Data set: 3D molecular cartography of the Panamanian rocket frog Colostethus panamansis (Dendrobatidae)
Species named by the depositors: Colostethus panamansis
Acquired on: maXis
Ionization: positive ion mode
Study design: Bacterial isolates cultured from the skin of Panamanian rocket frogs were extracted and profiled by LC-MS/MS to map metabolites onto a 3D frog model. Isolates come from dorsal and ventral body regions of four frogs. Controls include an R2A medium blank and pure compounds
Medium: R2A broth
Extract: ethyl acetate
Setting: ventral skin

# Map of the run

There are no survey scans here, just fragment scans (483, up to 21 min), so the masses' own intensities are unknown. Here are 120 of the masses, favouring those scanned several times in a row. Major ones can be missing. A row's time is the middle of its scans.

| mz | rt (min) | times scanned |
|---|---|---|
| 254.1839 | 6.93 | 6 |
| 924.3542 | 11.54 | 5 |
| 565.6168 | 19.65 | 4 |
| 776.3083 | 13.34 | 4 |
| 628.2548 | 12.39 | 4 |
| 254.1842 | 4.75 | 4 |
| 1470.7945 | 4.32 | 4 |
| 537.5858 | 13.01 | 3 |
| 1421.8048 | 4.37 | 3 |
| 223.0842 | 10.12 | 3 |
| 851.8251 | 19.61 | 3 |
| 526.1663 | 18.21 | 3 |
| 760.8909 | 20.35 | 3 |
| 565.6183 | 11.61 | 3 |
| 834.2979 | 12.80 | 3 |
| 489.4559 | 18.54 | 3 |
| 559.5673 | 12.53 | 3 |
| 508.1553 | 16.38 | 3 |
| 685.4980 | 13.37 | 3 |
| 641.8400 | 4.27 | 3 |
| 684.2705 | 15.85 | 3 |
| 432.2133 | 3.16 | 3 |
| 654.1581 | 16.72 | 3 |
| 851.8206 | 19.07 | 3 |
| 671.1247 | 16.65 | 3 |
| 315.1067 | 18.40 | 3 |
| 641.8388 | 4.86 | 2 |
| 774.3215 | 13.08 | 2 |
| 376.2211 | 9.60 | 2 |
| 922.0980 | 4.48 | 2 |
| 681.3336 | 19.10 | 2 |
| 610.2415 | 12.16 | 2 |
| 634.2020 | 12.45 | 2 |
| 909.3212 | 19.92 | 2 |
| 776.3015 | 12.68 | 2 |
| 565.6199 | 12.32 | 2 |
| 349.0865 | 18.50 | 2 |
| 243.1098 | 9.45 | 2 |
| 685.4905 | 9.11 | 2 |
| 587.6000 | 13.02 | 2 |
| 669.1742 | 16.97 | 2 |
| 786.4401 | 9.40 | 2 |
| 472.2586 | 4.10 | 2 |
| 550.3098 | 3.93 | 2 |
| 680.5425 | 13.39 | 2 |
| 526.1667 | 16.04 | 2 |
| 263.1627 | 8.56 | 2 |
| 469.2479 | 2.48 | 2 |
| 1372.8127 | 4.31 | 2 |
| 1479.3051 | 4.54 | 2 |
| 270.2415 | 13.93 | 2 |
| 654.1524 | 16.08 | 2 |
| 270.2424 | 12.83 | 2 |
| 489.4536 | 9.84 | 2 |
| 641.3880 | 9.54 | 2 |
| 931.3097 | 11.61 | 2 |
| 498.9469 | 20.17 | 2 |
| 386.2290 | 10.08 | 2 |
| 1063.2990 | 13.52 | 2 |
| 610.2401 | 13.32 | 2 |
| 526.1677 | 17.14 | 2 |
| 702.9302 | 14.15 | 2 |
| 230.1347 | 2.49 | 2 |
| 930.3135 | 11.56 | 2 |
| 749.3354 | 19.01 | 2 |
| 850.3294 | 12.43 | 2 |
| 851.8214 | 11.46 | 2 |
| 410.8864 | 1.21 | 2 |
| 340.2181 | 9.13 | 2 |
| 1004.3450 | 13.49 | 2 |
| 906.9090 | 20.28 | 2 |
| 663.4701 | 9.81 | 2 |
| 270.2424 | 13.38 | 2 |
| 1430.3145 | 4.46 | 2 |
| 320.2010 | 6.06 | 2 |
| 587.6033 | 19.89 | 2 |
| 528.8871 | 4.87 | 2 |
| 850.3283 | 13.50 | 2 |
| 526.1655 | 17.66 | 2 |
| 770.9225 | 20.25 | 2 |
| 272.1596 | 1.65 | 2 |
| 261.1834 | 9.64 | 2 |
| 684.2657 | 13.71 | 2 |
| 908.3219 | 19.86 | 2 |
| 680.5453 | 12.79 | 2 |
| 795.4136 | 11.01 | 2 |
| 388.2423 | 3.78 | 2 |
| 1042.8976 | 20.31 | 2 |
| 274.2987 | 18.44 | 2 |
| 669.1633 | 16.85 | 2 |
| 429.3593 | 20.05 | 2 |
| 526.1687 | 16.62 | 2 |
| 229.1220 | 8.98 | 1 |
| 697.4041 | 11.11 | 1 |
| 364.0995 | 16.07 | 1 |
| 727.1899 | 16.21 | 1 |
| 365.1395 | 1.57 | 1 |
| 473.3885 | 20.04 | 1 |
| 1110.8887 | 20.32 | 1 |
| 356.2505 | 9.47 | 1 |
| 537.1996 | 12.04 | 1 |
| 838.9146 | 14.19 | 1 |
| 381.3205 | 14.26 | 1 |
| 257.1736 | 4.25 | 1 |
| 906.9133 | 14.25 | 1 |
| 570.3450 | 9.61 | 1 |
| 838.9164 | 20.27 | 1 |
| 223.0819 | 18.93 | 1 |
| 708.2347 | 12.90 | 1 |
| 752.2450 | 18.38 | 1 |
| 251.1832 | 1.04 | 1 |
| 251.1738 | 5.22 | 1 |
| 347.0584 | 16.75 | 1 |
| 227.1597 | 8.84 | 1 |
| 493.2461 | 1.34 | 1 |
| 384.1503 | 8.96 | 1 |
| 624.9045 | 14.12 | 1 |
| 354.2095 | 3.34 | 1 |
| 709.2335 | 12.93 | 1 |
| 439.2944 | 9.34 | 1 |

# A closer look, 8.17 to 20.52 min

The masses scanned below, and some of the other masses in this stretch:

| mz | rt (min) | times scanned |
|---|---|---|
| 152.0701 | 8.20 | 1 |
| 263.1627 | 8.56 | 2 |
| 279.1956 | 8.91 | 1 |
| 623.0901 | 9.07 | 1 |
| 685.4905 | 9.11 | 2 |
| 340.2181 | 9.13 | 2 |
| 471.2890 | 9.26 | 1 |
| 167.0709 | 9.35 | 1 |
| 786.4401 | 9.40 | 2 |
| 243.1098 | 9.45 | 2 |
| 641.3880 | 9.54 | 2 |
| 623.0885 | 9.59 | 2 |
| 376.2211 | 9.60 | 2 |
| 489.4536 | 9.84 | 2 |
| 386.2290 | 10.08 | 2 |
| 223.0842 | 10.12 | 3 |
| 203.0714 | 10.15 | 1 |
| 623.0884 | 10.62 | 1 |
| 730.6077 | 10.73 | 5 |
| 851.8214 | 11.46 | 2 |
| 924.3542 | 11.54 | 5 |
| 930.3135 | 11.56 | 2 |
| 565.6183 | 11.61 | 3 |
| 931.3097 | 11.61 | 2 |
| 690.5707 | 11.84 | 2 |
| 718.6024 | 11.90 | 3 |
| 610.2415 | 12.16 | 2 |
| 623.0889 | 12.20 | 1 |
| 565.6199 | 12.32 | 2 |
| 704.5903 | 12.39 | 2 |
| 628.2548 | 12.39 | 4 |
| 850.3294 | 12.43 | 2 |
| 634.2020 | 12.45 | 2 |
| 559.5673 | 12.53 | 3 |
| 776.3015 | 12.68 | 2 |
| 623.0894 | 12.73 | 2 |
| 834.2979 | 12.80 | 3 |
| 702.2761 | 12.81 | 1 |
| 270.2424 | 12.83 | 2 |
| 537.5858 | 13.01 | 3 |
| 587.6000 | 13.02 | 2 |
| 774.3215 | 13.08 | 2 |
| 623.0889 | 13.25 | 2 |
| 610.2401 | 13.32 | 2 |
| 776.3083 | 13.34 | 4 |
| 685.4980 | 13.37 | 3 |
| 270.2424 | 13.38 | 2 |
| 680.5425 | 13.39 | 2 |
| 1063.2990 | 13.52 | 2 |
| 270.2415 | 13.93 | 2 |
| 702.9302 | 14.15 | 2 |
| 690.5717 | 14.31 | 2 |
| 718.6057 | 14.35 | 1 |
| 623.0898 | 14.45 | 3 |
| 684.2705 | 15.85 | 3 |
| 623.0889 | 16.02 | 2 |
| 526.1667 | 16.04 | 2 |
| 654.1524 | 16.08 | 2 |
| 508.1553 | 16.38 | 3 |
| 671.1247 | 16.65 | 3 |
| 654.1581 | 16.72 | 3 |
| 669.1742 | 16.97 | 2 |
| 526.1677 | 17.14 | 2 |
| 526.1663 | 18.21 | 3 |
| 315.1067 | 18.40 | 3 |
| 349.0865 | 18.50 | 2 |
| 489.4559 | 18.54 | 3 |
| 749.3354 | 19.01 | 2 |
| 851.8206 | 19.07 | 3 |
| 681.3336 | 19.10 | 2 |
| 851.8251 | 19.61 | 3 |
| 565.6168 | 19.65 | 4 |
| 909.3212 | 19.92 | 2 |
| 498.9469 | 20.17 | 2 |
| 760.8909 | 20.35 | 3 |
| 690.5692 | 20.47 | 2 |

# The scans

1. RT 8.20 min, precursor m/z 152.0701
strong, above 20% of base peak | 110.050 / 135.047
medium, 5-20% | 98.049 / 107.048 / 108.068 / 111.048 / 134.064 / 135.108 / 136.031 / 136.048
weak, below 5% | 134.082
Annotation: Composition C8H10NO2+; not identified further.

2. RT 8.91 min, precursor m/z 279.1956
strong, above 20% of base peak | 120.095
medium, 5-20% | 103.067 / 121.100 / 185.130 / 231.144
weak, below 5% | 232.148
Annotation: Best ion formula, uncertain: C17H27O3+.
Fragment ions: 185.130 = C14H17+

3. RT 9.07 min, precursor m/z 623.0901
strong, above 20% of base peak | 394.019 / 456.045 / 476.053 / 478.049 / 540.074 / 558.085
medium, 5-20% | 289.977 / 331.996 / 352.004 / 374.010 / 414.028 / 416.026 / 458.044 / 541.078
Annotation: Ranked ion formulas (unconfirmed): C18H29N2O18P2+ 0.08.

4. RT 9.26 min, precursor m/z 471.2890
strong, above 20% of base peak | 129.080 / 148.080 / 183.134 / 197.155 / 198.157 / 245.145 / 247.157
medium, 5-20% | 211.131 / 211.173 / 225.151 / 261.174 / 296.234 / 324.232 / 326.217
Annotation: Not annotated.

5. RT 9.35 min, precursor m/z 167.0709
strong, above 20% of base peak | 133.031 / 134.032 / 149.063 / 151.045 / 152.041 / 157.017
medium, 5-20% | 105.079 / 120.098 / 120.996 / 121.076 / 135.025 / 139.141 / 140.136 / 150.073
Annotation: Best ion formula, uncertain: C9H11O3+. A better scan would help confirm this. Some main peaks are unassigned, so the spectrum may be mixed.

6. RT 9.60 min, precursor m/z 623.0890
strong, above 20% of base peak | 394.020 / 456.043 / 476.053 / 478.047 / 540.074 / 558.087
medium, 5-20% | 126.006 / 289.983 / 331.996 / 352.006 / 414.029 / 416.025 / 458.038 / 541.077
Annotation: Ranked ion formulas (unconfirmed): C18H29N2O18P2+ 0.09.

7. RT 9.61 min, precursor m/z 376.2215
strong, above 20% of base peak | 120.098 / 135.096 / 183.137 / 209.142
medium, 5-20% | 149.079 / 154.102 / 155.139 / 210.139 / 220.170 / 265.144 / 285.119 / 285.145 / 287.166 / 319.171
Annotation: No annotation.

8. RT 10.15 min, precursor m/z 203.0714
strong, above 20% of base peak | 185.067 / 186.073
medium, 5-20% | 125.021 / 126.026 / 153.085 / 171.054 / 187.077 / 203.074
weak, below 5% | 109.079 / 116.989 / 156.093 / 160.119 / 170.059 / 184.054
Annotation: Best ion formula, uncertain: C12H11O3+. Some main peaks are unassigned, so the spectrum may be mixed.

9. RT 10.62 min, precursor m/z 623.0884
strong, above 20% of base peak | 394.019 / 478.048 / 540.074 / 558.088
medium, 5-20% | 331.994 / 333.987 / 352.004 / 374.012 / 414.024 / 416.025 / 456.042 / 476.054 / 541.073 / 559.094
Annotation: Ranked ion formulas (unconfirmed): C18H29N2O18P2+ 0.09.

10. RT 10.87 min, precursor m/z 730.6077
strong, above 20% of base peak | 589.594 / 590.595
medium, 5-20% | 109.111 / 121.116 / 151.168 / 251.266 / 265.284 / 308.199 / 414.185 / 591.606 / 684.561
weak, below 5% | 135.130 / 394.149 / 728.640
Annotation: Ranked ion formulas (unconfirmed): C42H85NO6P+ 0.23. Neutral losses: C2H8NO4P to 589.594.

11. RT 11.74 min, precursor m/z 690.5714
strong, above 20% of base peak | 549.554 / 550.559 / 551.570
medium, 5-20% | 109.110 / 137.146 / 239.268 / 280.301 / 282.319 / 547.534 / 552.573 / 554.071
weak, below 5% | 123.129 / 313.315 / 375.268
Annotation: Ranked ion formulas (unconfirmed): C42H76NO6+ 0.12. Neutral losses: C2H8NO4P to 549.554.

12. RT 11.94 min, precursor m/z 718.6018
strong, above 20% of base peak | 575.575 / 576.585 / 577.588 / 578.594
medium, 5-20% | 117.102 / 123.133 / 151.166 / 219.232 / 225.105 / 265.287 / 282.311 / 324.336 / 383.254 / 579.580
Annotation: Neutral losses: C2H8NO4P to 577.588. Small ions: 117.102 C5H13N2O+.

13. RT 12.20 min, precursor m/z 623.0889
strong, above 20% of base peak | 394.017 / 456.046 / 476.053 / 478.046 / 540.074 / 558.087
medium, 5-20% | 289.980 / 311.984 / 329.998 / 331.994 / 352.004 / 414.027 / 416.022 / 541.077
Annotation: Ranked ion formulas (unconfirmed): C18H29N2O18P2+ 0.09.

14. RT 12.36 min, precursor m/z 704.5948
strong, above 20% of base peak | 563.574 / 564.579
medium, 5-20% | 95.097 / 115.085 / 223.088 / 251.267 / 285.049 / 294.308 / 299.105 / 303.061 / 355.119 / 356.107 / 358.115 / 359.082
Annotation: Neutral losses: C2H8NO4P to 563.574. Small ions: 115.085 C5H11N2O+.

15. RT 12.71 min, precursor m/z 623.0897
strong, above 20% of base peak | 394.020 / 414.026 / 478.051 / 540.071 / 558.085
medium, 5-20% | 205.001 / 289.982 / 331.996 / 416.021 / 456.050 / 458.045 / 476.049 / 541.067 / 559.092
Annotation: Ranked ion formulas (unconfirmed): C18H29N2O18P2+ 0.09.

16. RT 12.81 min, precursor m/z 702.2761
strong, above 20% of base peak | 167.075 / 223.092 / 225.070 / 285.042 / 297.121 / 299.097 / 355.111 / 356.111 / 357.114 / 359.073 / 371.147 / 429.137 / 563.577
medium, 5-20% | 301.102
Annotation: Ranked ion formulas (unconfirmed): C35H44NO14+ 0.19.

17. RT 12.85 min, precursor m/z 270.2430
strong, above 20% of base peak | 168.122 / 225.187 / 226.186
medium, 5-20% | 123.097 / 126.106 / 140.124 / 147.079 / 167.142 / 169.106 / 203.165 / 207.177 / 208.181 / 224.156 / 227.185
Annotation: Best ion formula, uncertain: C16H32NO2+. A better scan would help confirm this. Some main peaks are unassigned, so the spectrum may be mixed.

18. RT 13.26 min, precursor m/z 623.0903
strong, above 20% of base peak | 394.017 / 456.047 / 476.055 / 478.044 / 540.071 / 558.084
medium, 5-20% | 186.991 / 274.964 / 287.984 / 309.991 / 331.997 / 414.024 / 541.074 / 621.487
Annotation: Ranked ion formulas (unconfirmed): C18H29N2O18P2+ 0.15.

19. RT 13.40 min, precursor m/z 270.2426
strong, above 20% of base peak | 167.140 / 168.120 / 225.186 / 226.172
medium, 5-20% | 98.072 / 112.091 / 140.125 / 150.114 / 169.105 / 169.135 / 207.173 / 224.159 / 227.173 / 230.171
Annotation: Best ion formula, uncertain: C16H32NO2+. A better scan would help confirm this.
Fragment ions: 207.173 = C14H23O+; 225.186 = C14H25O2+ (C2H7N lost)

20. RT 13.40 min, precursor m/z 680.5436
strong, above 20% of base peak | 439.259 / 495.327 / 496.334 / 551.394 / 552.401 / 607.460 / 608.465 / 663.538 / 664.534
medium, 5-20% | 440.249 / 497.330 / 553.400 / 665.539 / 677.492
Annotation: Ranked ion formulas (unconfirmed): C40H74NO7+ 0.34.

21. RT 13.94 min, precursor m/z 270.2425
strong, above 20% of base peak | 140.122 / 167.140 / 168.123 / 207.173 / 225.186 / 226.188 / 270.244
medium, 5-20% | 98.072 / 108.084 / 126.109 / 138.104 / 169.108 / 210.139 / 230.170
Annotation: Composition C16H32NO2+; not identified further.
Fragment ions: 207.173 = C14H23O+; 225.186 = C14H25O2+ (C2H7N lost); 270.244 = precursor

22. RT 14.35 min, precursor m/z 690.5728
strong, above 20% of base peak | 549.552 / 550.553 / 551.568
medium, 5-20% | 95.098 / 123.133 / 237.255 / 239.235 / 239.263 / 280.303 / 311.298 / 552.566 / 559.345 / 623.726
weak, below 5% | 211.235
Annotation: Ranked ion formulas (unconfirmed): C39H81NO6P+ 0.08. Neutral losses: C2H8NO4P to 549.552.

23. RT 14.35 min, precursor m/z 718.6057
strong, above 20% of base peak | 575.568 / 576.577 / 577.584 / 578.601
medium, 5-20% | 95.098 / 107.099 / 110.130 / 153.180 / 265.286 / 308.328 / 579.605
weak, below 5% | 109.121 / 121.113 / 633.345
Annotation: Ranked ion formulas (unconfirmed): C41H85NO6P+ 0.13. Neutral losses: C2H8NO4P to 577.584.

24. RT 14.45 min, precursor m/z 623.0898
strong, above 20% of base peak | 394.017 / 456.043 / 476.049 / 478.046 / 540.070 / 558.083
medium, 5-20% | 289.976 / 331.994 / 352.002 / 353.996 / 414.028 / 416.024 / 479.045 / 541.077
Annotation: Ranked ion formulas (unconfirmed): C18H29N2O18P2+ 0.18.

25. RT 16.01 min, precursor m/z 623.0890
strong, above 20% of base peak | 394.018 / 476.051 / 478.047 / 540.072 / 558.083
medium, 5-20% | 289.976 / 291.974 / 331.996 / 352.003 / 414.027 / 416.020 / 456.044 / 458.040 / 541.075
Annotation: Ranked ion formulas (unconfirmed): C18H29N2O18P2+ 0.10.

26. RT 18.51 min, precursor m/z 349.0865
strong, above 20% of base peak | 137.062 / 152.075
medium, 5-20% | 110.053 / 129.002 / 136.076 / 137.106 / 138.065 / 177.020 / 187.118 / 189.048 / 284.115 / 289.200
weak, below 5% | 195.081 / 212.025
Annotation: Ranked ion formulas (unconfirmed): C16H17N2O5S+ 0.38.

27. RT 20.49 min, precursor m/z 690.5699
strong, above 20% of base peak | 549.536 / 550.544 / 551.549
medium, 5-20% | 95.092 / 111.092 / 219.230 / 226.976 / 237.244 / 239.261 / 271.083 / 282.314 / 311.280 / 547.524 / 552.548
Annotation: Likely inorganic or metal-containing ion. A better scan would help confirm this.

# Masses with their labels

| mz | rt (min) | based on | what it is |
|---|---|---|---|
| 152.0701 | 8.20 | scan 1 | probably C8H10NO2+ |
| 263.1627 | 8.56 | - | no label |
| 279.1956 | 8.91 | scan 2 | tentatively C17H27O3+ |
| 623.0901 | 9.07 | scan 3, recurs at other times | no label (perhaps background, or a peak's tail) |
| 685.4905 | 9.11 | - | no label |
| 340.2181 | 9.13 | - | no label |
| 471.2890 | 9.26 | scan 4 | no label |
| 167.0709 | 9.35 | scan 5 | tentatively C9H11O3+ (the spectrum may be mixed) |
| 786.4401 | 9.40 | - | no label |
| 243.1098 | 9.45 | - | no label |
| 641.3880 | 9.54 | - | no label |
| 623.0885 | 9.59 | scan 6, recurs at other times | no label (perhaps background, or a peak's tail) |
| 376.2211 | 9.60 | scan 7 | no label |
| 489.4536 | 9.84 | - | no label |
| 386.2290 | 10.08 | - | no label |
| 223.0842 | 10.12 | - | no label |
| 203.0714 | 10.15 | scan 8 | tentatively C12H11O3+ (the spectrum may be mixed) |
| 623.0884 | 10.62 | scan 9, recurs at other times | no label (perhaps background, or a peak's tail) |
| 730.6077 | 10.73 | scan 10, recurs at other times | no label (perhaps background, or a peak's tail) |
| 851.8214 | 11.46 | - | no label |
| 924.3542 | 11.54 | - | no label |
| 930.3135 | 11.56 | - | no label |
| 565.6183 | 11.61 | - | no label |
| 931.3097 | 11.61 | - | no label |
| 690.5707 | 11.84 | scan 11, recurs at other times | no label (perhaps background, or a peak's tail) |
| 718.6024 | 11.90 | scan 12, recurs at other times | no label (perhaps background, or a peak's tail) |
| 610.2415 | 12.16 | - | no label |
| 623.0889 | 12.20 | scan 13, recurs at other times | no label (perhaps background, or a peak's tail) |
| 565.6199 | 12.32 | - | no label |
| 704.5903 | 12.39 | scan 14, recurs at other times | no label (perhaps background, or a peak's tail) |
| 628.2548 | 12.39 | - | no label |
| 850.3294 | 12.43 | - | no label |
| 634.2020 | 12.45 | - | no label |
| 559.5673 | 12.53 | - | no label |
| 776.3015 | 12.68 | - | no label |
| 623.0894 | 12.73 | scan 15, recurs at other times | no label (perhaps background, or a peak's tail) |
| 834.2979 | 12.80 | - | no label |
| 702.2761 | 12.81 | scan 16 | no label |
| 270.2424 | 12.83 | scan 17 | tentatively C16H32NO2+ (the spectrum may be mixed) |
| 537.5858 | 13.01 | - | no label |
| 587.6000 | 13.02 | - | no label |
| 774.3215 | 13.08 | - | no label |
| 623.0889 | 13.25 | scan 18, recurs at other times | no label (perhaps background, or a peak's tail) |
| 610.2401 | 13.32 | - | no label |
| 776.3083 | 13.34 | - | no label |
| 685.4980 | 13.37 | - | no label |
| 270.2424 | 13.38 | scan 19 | tentatively C16H32NO2+ |
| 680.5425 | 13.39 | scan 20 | no label |
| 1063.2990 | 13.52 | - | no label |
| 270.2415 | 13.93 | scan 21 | C16H32NO2+ |
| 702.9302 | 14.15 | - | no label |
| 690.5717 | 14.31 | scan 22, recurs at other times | no label (perhaps background, or a peak's tail) |
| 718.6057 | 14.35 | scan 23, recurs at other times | no label (perhaps background, or a peak's tail) |
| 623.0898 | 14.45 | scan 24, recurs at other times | no label (perhaps background, or a peak's tail) |
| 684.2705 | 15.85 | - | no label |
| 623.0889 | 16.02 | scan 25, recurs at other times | no label (perhaps background, or a peak's tail) |
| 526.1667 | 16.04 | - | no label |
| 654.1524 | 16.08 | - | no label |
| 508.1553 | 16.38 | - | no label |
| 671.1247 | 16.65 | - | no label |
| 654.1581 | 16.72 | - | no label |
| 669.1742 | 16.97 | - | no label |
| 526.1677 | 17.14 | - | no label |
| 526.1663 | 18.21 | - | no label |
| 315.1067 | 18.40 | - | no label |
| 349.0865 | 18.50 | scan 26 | no label |
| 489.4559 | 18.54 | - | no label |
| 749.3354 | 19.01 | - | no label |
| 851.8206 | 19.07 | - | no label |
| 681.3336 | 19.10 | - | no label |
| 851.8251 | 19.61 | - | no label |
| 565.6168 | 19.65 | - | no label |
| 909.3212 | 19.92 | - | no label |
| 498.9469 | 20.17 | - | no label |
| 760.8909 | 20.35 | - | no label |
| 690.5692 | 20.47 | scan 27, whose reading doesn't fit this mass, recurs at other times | no label (perhaps background, or a peak's tail) |